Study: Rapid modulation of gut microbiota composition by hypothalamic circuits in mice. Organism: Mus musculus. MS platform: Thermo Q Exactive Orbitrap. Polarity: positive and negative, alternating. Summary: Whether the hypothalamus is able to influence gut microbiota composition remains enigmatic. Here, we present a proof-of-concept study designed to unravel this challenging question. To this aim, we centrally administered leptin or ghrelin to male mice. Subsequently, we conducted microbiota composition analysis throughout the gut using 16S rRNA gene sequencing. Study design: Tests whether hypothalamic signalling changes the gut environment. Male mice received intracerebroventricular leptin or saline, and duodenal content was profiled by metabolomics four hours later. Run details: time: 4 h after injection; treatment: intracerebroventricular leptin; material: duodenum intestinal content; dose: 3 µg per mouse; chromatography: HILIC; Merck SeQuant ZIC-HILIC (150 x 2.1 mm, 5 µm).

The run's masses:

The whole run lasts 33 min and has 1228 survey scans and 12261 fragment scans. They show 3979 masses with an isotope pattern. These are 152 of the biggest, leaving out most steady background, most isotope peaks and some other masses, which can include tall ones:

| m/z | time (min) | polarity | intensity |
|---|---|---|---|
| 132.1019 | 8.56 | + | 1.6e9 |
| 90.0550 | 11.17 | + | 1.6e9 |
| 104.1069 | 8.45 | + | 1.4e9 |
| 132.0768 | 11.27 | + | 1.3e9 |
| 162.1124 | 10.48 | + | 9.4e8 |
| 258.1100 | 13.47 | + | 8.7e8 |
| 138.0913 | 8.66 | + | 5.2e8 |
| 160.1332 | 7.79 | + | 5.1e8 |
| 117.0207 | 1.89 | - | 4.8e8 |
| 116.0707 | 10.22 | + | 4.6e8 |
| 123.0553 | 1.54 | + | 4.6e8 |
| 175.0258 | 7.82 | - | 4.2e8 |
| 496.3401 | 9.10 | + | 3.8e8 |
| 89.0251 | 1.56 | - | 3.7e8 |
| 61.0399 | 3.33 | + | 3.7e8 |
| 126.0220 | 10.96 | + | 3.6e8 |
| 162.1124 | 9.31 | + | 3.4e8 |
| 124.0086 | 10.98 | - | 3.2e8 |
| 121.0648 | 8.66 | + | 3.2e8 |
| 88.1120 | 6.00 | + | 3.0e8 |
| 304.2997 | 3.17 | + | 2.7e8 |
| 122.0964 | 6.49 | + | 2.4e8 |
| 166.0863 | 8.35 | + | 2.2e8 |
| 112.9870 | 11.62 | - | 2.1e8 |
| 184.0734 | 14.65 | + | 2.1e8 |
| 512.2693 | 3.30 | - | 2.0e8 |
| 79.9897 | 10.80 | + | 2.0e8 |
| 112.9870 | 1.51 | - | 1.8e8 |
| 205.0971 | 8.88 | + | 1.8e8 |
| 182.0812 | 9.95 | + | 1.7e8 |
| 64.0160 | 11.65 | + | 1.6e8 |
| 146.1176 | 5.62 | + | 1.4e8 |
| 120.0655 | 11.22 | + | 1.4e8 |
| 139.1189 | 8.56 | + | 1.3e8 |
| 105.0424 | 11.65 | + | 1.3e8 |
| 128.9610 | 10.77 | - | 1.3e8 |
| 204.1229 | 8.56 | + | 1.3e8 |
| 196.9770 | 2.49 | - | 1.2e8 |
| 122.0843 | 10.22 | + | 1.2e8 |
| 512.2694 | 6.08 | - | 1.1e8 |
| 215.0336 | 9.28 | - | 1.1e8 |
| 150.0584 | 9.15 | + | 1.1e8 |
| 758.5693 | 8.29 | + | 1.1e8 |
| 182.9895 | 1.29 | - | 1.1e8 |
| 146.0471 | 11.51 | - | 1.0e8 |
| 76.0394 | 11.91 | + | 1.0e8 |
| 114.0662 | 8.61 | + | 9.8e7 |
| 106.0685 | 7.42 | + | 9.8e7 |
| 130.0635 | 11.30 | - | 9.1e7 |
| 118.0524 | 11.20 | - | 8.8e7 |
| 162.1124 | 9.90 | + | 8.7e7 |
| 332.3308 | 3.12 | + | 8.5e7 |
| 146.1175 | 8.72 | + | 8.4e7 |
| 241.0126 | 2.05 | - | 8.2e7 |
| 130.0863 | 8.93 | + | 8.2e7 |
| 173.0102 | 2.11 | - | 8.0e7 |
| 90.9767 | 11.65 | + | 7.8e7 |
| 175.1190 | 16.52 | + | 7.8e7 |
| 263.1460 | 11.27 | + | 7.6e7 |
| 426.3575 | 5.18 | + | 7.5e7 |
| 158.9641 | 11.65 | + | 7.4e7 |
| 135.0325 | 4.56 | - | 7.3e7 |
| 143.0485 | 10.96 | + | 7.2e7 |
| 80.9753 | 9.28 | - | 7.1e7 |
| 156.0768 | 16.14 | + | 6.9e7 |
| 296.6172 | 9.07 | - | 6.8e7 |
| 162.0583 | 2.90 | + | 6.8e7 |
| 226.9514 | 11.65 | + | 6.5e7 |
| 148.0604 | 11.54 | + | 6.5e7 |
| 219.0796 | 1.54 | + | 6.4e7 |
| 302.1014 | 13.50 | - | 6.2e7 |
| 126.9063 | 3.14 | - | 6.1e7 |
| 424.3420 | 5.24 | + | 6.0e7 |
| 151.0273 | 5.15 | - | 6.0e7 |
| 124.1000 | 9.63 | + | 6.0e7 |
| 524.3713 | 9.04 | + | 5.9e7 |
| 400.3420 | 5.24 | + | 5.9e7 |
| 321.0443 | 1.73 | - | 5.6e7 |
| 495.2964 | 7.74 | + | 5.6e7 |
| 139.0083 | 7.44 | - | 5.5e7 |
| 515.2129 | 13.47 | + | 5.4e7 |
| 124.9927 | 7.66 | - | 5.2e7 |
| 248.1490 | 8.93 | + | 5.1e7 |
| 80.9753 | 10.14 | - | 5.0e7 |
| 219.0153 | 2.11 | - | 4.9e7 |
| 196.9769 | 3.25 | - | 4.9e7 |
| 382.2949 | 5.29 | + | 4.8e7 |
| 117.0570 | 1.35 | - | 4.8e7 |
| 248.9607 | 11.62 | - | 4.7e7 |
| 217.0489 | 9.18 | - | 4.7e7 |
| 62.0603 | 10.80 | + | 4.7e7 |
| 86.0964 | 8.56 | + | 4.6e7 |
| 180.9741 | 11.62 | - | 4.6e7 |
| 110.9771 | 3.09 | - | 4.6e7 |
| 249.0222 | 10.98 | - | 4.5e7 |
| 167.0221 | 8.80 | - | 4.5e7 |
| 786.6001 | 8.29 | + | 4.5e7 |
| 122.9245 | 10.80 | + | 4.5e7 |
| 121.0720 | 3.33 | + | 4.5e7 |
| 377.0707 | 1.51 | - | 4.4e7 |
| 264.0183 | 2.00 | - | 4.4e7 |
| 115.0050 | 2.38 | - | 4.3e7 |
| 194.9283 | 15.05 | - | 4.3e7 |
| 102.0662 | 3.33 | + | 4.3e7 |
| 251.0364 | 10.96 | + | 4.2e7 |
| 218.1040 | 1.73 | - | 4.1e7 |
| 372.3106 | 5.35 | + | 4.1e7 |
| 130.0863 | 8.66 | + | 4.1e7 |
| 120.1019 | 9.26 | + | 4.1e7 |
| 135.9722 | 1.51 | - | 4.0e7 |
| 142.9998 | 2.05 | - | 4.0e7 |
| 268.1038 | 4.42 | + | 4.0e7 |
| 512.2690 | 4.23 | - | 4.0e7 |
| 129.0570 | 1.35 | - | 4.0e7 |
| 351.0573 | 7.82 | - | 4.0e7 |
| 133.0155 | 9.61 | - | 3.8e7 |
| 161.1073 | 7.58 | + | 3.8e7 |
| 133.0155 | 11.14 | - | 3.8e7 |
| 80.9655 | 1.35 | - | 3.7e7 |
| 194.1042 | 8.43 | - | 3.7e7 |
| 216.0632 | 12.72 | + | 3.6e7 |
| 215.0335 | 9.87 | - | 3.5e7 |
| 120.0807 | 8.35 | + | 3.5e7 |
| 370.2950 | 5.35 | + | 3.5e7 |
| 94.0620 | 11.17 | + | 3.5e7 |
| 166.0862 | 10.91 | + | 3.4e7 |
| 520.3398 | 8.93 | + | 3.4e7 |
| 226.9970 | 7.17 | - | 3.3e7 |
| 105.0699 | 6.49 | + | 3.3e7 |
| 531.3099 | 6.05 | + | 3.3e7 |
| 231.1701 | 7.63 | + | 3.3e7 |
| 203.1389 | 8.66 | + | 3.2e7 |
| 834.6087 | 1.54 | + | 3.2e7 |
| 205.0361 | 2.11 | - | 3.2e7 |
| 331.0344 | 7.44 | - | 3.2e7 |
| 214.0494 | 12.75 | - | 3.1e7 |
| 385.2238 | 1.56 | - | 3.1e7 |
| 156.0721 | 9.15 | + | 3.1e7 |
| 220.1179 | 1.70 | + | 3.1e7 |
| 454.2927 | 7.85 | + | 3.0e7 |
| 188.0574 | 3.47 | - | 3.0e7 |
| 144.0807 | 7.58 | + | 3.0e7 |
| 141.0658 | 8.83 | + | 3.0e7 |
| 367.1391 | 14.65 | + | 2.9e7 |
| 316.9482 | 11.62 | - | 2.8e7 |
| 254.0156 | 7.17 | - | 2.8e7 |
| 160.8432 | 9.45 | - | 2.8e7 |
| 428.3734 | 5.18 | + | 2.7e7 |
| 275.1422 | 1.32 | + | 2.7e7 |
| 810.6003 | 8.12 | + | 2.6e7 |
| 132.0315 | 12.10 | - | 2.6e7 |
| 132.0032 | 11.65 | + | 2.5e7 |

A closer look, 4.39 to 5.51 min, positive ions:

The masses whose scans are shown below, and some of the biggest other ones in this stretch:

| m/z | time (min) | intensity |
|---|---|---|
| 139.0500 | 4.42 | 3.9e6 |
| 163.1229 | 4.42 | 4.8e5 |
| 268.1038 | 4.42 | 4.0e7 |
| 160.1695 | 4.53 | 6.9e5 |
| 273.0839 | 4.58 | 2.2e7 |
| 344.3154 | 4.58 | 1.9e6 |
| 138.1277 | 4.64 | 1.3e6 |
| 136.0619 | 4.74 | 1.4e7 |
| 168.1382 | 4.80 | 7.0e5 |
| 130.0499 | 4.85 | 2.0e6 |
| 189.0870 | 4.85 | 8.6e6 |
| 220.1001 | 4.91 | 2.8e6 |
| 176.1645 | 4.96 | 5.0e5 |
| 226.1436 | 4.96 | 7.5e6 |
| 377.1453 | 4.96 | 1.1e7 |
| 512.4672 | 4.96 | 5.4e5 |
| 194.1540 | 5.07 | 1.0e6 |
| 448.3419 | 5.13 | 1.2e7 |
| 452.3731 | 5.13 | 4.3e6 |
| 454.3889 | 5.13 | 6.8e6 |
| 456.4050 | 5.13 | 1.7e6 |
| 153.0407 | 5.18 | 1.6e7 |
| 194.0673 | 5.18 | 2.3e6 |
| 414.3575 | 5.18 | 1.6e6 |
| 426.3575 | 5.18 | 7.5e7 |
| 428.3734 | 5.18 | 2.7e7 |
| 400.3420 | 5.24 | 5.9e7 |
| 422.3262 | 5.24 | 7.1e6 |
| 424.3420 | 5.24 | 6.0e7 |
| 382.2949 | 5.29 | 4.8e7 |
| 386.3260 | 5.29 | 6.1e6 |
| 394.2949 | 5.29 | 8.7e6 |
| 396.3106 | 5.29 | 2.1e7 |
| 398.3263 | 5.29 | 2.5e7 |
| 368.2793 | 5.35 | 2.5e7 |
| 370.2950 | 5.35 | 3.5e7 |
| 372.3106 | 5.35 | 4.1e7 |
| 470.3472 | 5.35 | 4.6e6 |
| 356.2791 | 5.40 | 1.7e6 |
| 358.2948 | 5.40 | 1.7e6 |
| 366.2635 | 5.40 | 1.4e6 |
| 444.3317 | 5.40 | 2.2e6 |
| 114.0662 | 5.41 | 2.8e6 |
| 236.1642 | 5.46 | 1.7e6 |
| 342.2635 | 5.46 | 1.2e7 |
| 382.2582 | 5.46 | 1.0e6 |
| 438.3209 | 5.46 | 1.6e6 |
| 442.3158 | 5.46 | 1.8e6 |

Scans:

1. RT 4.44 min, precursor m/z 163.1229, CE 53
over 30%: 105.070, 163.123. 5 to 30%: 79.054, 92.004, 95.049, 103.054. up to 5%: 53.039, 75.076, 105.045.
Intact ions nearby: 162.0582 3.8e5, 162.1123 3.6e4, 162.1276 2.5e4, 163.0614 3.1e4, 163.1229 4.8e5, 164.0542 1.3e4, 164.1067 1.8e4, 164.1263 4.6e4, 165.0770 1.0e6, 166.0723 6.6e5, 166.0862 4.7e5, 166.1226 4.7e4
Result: Ion C10H15N2+, likely [M+H]+ of C10H14N2; structure open. (p = 0.70).
Fragment ions:
  163.123: C10H15N2+ (precursor)
  105.070: C8H9+ (C2H6N2 lost)
  103.054: C8H7+ (C2H8N2 lost)
  79.054: C6H7+ (C4H8N2 lost)

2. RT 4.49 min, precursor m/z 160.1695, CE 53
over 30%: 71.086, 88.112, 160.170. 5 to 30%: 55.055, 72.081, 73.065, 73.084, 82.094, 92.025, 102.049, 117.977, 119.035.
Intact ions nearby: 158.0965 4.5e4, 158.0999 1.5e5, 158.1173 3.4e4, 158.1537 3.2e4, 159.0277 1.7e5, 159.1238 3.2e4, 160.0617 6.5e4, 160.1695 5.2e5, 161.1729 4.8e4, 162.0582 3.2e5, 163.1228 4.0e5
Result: Ion C9H22NO+, likely [M+H]+ of C9H21NO; structure open. (p = 0.96).
Possible structures for C9H21NO [M+H]+ (probability):
  CCCC(C)NC(C)(C)CO (in silico), p=0.16
  2-methyl-2-(2-methylbutylamino)propan-1-ol, CCC(C)CNC(C)(C)CO, p=0.10
  2-methyl-2-(3-methylbutylamino)propan-1-ol, CC(C)CCNC(C)(C)CO, p=0.08
  2-methyl-2-(pentylamino)propan-1-ol, CCCCCNC(C)(C)CO, p=0.07
  none of these, p=0.59
Fragment ions:
  160.170: C9H22NO+ (precursor)
  88.112: C5H14N+ (C4H8O lost)
  73.065: C4H9O+ (C5H13N lost)
  72.081: C4H10N+ (C5H12O lost)
  71.086: C5H11+ (C4H11NO lost)
  55.055: C4H7+

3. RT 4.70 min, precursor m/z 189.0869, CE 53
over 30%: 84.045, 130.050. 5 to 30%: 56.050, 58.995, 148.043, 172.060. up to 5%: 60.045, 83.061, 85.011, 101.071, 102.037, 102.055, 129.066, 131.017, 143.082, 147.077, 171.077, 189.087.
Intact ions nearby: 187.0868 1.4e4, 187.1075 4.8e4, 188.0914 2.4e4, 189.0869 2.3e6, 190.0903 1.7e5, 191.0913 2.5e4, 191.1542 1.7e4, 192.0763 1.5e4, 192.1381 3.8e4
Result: [M+H]+ of Aceglutamide (C7H12N2O4); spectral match. CC(O)=NC(CCC(=N)O)C(=O)O.
Fragment ions:
  189.087: C7H13N2O4+ (precursor)
  172.060: C7H10NO4+ (NH3 lost)
  171.077: C7H11N2O3+ (H2O lost)
  147.077: C5H11N2O3+ (C2H2O lost)
  143.082: C6H11N2O2+ (CH2O2 lost)
  130.050: C5H8NO3+ (C2H5NO lost)
  129.066: C5H9N2O2+ (C2H4O2 lost)
  102.055: C4H8NO2+ (C3H5NO2 lost)
  101.071: C4H9N2O+ (C3H4O3 lost)
  84.045: C4H6NO+
  83.061: C4H7N2+
  60.045: C2H6NO+
  56.050: C3H6N+

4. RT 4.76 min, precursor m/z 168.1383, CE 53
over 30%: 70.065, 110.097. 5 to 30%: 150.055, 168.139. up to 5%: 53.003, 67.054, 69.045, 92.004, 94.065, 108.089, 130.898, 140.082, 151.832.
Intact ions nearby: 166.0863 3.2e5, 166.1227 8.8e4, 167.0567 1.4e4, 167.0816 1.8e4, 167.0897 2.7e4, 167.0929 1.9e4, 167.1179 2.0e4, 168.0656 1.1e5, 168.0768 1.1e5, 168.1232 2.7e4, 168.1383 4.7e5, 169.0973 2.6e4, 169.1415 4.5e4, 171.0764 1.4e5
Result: The ion is C10H18NO+. (p = 0.99).
Fragment ions:
  168.139: C10H18NO+ (precursor)
  110.097: C7H12N+ (C3H6O lost)
  70.065: C4H8N+ (C6H10O lost)

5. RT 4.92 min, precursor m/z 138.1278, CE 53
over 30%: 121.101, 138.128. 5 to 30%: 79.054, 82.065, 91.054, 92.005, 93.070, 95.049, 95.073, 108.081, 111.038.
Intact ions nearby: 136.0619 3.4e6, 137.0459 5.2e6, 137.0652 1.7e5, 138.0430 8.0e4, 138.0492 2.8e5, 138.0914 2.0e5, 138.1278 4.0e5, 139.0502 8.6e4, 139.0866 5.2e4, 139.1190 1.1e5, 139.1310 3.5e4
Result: The ion is C9H16N+. (p = 1.00).
Fragment ions:
  138.128: C9H16N+ (precursor)
  121.101: C9H13+ (NH3 lost)
  108.081: C7H10N+ (C2H6 lost)
  93.070: C7H9+ (C2H7N lost)
  82.065: C5H8N+ (C4H8 lost)
  79.054: C6H7+ (C3H9N lost)

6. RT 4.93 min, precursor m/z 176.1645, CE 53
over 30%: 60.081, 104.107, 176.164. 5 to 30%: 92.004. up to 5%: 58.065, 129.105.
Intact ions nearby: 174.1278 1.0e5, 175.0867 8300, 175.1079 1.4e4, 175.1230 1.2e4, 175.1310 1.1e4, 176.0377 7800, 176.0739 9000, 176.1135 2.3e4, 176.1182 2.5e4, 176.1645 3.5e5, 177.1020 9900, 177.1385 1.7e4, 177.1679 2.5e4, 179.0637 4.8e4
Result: The ion is C9H22NO2+. (p = 1.00).
Possible structures for C9H22NO2 [M]+ (probability):
  2-(1-hydroxybutoxy)ethyl-trimethylazanium, CCCC(O)OCC[N+](C)(C)C, p=0.18
  CC(C)(CO)OCC[N+](C)(C)C (in silico), p=0.05
  none of these, p=0.77
Fragment ions:
  176.164: C9H22NO2+ (precursor)
  104.107: C5H14NO+ (C4H8O lost)
  60.081: C3H10N+

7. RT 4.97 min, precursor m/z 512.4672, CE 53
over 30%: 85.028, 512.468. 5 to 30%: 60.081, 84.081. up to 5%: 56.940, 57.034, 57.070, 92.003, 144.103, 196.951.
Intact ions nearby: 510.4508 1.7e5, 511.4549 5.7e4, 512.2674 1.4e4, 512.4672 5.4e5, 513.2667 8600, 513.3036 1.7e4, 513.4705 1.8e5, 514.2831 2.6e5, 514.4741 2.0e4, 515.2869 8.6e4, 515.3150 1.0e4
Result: The ion is C31H62NO4+. (p = 1.00). Likely class: Fatty Acyls.
Fragment ions:
  512.468: C31H62NO4+ (precursor)
  85.028: C4H5O2+
  84.081: C5H10N+
  60.081: C3H10N+

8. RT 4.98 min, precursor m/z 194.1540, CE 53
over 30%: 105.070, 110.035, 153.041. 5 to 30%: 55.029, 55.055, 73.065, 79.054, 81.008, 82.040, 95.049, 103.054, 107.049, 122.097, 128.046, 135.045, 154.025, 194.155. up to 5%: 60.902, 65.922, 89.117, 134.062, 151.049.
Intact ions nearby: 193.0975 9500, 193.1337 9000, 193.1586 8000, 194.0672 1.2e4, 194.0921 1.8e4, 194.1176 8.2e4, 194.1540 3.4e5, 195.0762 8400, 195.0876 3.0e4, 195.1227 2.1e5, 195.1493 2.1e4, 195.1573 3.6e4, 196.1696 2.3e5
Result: Ion C12H20NO+, likely [M+H]+ of C12H19NO; structure open. (p = 0.95).
Possible structures for C12H19NO [M+H]+ (probability):
  2-methyl-2-(2-phenylethylamino)propan-1-ol, CC(C)(CO)NCCc1ccccc1 (in silico), p=0.17
  none of these, p=0.83
Fragment ions:
  194.155: C12H20NO+ (precursor)
  122.097: C8H12N+ (C4H8O lost)
  107.049: C7H7O+ (C5H13N lost)
  105.070: C8H9+ (C4H11NO lost)
  103.054: C8H7+
  95.049: C6H7O+ (C6H13N lost)
  79.054: C6H7+
  73.065: C4H9O+
  55.055: C4H7+

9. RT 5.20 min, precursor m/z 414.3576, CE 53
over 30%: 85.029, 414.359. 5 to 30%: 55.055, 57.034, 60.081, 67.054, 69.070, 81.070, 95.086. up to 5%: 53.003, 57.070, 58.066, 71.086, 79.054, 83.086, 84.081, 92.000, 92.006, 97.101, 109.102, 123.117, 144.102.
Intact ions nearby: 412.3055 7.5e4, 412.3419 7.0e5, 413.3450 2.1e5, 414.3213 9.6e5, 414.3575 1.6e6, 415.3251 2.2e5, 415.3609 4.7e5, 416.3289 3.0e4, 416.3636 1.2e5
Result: The ion is C24H48NO4+. (p = 1.00).
Fragment ions:
  414.359: C24H48NO4+ (precursor)
  109.102: C8H13+
  95.086: C7H11+
  85.029: C4H5O2+
  81.070: C6H9+
  69.070: C5H9+
  67.054: C5H7+
  60.081: C3H10N+
  57.034: C3H5O+
  55.055: C4H7+

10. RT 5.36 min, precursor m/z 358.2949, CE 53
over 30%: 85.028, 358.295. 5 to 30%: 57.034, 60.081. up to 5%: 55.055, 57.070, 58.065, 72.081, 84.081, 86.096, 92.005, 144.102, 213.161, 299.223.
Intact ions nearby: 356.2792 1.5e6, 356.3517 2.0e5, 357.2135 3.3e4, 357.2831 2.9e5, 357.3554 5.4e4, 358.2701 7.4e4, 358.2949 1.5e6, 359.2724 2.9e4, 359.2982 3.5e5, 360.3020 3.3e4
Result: Lipid: CAR 13:0 (C20H39NO4, [M+H]+).
Fragment ions:
  358.295: C20H40NO4+ (precursor)
  85.028: C4H5O2+
  60.081: C3H10N+
  57.034: C3H5O+

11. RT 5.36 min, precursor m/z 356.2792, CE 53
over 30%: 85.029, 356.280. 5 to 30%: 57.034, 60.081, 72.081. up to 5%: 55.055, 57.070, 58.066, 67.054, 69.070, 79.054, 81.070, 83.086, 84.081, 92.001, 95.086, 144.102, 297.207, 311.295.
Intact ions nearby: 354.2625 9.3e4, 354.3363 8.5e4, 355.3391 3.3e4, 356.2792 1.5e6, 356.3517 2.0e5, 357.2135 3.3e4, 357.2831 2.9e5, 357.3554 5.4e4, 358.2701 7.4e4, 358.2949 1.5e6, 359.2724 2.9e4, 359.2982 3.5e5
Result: acylcarnitine; CAR 13:1; C20H37NO4; [M+H]+.
Fragment ions:
  356.280: C20H38NO4+ (precursor)
  85.029: C4H5O2+
  72.081: C4H10N+
  60.081: C3H10N+
  57.034: C3H5O+
  55.055: C4H7+

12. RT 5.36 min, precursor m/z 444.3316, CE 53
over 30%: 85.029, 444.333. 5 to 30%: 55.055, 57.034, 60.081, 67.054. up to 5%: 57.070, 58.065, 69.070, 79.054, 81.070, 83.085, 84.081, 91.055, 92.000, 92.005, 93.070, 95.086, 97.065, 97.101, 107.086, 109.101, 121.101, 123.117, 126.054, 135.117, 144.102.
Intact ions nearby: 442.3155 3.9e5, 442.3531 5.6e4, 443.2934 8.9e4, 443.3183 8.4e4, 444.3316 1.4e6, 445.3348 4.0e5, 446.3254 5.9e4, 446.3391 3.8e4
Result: [M+H]+ of CAR 17:1;O2, C24H45NO6 (rule-based lipid annotation).
Fragment ions:
  444.333: C24H46NO6+ (precursor)
  85.029: C4H5O2+
  84.081: C5H10N+
  69.070: C5H9+
  67.054: C5H7+
  60.081: C3H10N+
  57.034: C3H5O+
  55.055: C4H7+

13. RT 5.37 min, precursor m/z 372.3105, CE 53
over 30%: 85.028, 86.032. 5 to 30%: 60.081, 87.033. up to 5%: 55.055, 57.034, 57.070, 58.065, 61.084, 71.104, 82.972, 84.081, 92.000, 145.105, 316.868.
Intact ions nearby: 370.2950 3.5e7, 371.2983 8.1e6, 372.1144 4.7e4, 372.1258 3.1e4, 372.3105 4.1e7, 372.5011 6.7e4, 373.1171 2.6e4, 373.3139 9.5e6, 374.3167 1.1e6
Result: The ion is C21H42NO4+. (p = 1.00). Likely class: Fatty Acyls.
Fragment ions:
  85.028: C4H5O2+
  60.081: C3H10N+
  57.034: C3H5O+

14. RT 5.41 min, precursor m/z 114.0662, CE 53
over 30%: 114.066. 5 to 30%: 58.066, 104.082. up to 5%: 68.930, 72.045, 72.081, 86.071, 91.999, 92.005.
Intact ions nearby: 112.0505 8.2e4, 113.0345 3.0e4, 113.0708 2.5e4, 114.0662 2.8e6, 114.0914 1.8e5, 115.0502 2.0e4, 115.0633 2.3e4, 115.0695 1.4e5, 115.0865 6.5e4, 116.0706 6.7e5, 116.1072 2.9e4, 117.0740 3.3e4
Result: Tentatively Creatinine, CN1CC(=O)NC1=N (C4H7N3O, [M+H]+). (p = 0.64). Likely class: Carboxylic acids and derivatives.
Possible structures (probability):
  Creatinine, CN1CC(=O)NC1=N as [M+H]+, p=0.64
  Creatine, CN(CC(=O)O)C(=N)N as [M+H-H2O]+, p=0.10
  4-methyl-5,6-dihydro-1,2,4-triazin-3-one, CN1CCN=NC1=O as [M+H]+, p=0.05
  none of these, p=0.21
Fragment ions:
  114.066: C4H8N3O+ (precursor)
  86.071: C3H8N3+ (CO lost)
  72.045: C3H6NO+ (CH2N2 lost)
  58.066: C3H8N+ (CN2O lost)

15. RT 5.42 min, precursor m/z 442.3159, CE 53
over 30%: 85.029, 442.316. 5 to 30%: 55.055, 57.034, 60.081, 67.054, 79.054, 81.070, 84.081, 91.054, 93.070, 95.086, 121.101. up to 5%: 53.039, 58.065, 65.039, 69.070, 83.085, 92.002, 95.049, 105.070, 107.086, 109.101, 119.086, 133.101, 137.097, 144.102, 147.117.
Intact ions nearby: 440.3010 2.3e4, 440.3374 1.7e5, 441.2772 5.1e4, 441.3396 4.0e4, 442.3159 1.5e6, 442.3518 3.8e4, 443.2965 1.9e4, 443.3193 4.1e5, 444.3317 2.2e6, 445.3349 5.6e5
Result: Fragments are those of a acylcarnitine. Mass fits CAR 17:2;O2, C24H43NO6, as [M+H]+.
Fragment ions:
  442.316: C24H44NO6+ (precursor)
  121.101: C9H13+
  95.086: C7H11+
  93.070: C7H9+
  91.054: C7H7+
  85.029: C4H5O2+
  84.081: C5H10N+
  83.085: C6H11+
  81.070: C6H9+
  79.054: C6H7+
  69.070: C5H9+
  67.054: C5H7+
  60.081: C3H10N+
  57.034: C3H5O+
  55.055: C4H7+

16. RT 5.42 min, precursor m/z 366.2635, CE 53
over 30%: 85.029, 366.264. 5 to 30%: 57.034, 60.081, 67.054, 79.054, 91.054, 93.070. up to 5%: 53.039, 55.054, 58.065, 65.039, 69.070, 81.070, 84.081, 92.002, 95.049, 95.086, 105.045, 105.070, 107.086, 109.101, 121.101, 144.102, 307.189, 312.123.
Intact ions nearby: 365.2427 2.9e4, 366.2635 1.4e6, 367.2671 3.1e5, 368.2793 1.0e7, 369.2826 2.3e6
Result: The ion is C21H36NO4+. (p = 0.97).
Fragment ions:
  366.264: C21H36NO4+ (precursor)
  95.049: C6H7O+
  93.070: C7H9+
  91.054: C7H7+
  85.029: C4H5O2+
  81.070: C6H9+
  79.054: C6H7+
  67.054: C5H7+
  60.081: C3H10N+
  58.065: C3H8N+
  57.034: C3H5O+

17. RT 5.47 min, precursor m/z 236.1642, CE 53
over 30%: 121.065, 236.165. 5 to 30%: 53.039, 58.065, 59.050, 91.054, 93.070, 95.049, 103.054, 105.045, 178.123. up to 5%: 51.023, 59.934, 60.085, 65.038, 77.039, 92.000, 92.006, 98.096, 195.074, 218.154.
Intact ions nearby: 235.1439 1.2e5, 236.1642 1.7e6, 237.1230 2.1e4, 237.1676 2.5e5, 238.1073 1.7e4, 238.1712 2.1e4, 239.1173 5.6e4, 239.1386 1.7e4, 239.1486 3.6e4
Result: Ion C14H22NO2+, likely [M+H]+ of C14H21NO2; structure open. (p = 0.91). Likely class: Phenols.
Fragment ions:
  236.165: C14H22NO2+ (precursor)
  178.123: C11H16NO+ (C3H6O lost)
  121.065: C8H9O+
  103.054: C8H7+
  95.049: C6H7O+
  93.070: C7H9+
  91.054: C7H7+
  59.050: C3H7O+
  58.065: C3H8N+
  53.039: C4H5+

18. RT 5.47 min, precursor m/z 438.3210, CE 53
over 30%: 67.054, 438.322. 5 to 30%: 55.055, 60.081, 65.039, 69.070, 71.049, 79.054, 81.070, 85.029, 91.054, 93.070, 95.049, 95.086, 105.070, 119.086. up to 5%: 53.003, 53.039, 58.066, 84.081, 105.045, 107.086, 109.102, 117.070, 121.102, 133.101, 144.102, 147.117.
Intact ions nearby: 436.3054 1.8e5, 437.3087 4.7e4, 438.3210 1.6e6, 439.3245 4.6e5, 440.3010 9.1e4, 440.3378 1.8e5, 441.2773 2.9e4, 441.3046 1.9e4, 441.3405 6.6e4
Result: The ion is C25H44NO5+. (p = 1.00).
Fragment ions:
  438.322: C25H44NO5+ (precursor)
  147.117: C11H15+
  144.102: C7H14NO2+
  133.101: C10H13+
  121.102: C9H13+
  119.086: C9H11+
  117.070: C9H9+
  109.102: C8H13+
  107.086: C8H11+
  105.070: C8H9+
  95.086: C7H11+
  95.049: C6H7O+
  93.070: C7H9+
  91.054: C7H7+
  85.029: C4H5O2+
  84.081: C5H10N+
  81.070: C6H9+
  79.054: C6H7+
  71.049: C4H7O+
  69.070: C5H9+
  67.054: C5H7+
  65.039: C5H5+
  60.081: C3H10N+
  58.066: C3H8N+
  55.055: C4H7+
  53.039: C4H5+
  53.003: C3HO+

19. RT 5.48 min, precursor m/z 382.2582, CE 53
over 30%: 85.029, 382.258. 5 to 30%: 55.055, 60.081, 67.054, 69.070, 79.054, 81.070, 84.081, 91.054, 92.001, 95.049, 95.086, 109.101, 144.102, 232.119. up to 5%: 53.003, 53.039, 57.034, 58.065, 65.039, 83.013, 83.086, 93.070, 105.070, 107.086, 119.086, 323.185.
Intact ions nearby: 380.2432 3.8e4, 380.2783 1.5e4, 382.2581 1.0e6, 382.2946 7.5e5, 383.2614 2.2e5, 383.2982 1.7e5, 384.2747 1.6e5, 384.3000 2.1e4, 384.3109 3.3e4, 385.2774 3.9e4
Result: Fragments are those of a acylcarnitine. Mass fits CAR 14:3;O, C21H35NO5, as [M+H]+. Only the carbons, unsaturation and extra oxygens of the chain are known.
Fragment ions:
  382.258: C21H36NO5+ (precursor)
  144.102: C7H14NO2+
  109.101: C8H13+
  105.070: C8H9+
  95.086: C7H11+
  95.049: C6H7O+
  93.070: C7H9+
  91.054: C7H7+
  85.029: C4H5O2+
  84.081: C5H10N+
  81.070: C6H9+
  79.054: C6H7+
  69.070: C5H9+
  67.054: C5H7+
  60.081: C3H10N+
  57.034: C3H5O+
  55.055: C4H7+

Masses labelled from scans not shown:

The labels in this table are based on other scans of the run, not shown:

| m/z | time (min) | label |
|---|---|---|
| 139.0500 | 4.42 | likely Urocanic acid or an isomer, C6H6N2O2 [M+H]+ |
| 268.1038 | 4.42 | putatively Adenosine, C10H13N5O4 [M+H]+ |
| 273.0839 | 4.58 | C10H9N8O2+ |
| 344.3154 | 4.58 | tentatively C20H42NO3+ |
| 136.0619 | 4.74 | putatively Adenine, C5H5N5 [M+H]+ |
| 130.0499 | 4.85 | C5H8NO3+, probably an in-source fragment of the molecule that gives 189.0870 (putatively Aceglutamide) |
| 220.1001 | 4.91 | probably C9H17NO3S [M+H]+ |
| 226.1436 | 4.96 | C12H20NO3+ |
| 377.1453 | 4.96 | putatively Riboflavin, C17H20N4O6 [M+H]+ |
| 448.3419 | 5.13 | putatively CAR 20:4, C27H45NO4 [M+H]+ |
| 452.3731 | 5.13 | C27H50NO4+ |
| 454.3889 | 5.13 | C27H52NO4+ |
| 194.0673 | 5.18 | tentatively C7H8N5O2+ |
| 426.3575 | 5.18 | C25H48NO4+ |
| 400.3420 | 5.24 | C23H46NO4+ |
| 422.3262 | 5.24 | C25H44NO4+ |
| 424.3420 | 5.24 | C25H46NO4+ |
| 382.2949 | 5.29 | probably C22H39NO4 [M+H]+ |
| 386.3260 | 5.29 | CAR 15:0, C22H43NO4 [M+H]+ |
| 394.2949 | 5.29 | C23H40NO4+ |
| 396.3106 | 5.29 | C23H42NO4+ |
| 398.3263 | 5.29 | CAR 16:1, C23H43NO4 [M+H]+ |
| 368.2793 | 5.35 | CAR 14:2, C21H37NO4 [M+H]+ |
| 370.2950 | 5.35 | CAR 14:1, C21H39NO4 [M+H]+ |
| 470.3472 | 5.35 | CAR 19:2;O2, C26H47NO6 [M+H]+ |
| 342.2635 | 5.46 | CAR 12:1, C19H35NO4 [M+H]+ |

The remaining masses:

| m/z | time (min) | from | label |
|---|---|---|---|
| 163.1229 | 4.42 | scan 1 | probably C10H14N2 [M+H]+ |
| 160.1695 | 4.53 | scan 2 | probably C9H21NO [M+H]+ |
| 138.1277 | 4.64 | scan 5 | C9H16N+ |
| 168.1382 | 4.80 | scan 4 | C10H18NO+ |
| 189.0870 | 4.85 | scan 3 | putatively Aceglutamide, C7H12N2O4 [M+H]+ |
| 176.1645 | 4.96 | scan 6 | C9H22NO2+ |
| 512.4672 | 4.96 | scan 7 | C31H62NO4+ |
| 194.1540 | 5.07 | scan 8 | probably C12H19NO [M+H]+ |
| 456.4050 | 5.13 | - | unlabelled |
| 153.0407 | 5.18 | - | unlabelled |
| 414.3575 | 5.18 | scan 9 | C24H48NO4+ |
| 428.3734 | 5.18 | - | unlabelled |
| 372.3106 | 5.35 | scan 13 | C21H42NO4+ |
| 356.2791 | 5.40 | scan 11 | CAR 13:1, C20H37NO4 [M+H]+ |
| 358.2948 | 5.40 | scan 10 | CAR 13:0, C20H39NO4 [M+H]+ |
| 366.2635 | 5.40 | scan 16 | C21H36NO4+ |
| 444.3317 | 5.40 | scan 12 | CAR 17:1;O2, C24H45NO6 [M+H]+ |
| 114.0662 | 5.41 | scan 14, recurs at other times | tentatively Creatinine, C4H7N3O [M+H]+ (perhaps background, or a peak's tail) |
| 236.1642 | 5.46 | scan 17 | probably C14H21NO2 [M+H]+ |
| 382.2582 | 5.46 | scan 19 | CAR 14:3;O, C21H35NO5 [M+H]+ |
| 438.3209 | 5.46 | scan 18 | C25H44NO5+ |
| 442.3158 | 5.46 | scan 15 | CAR 17:2;O2, C24H43NO6 [M+H]+ |

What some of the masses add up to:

- At 4.85 min, 2 masses probably come from one molecule, putatively Aceglutamide (C7H12N2O4): 189.0870 [M+H]+ and 130.0499 fragment.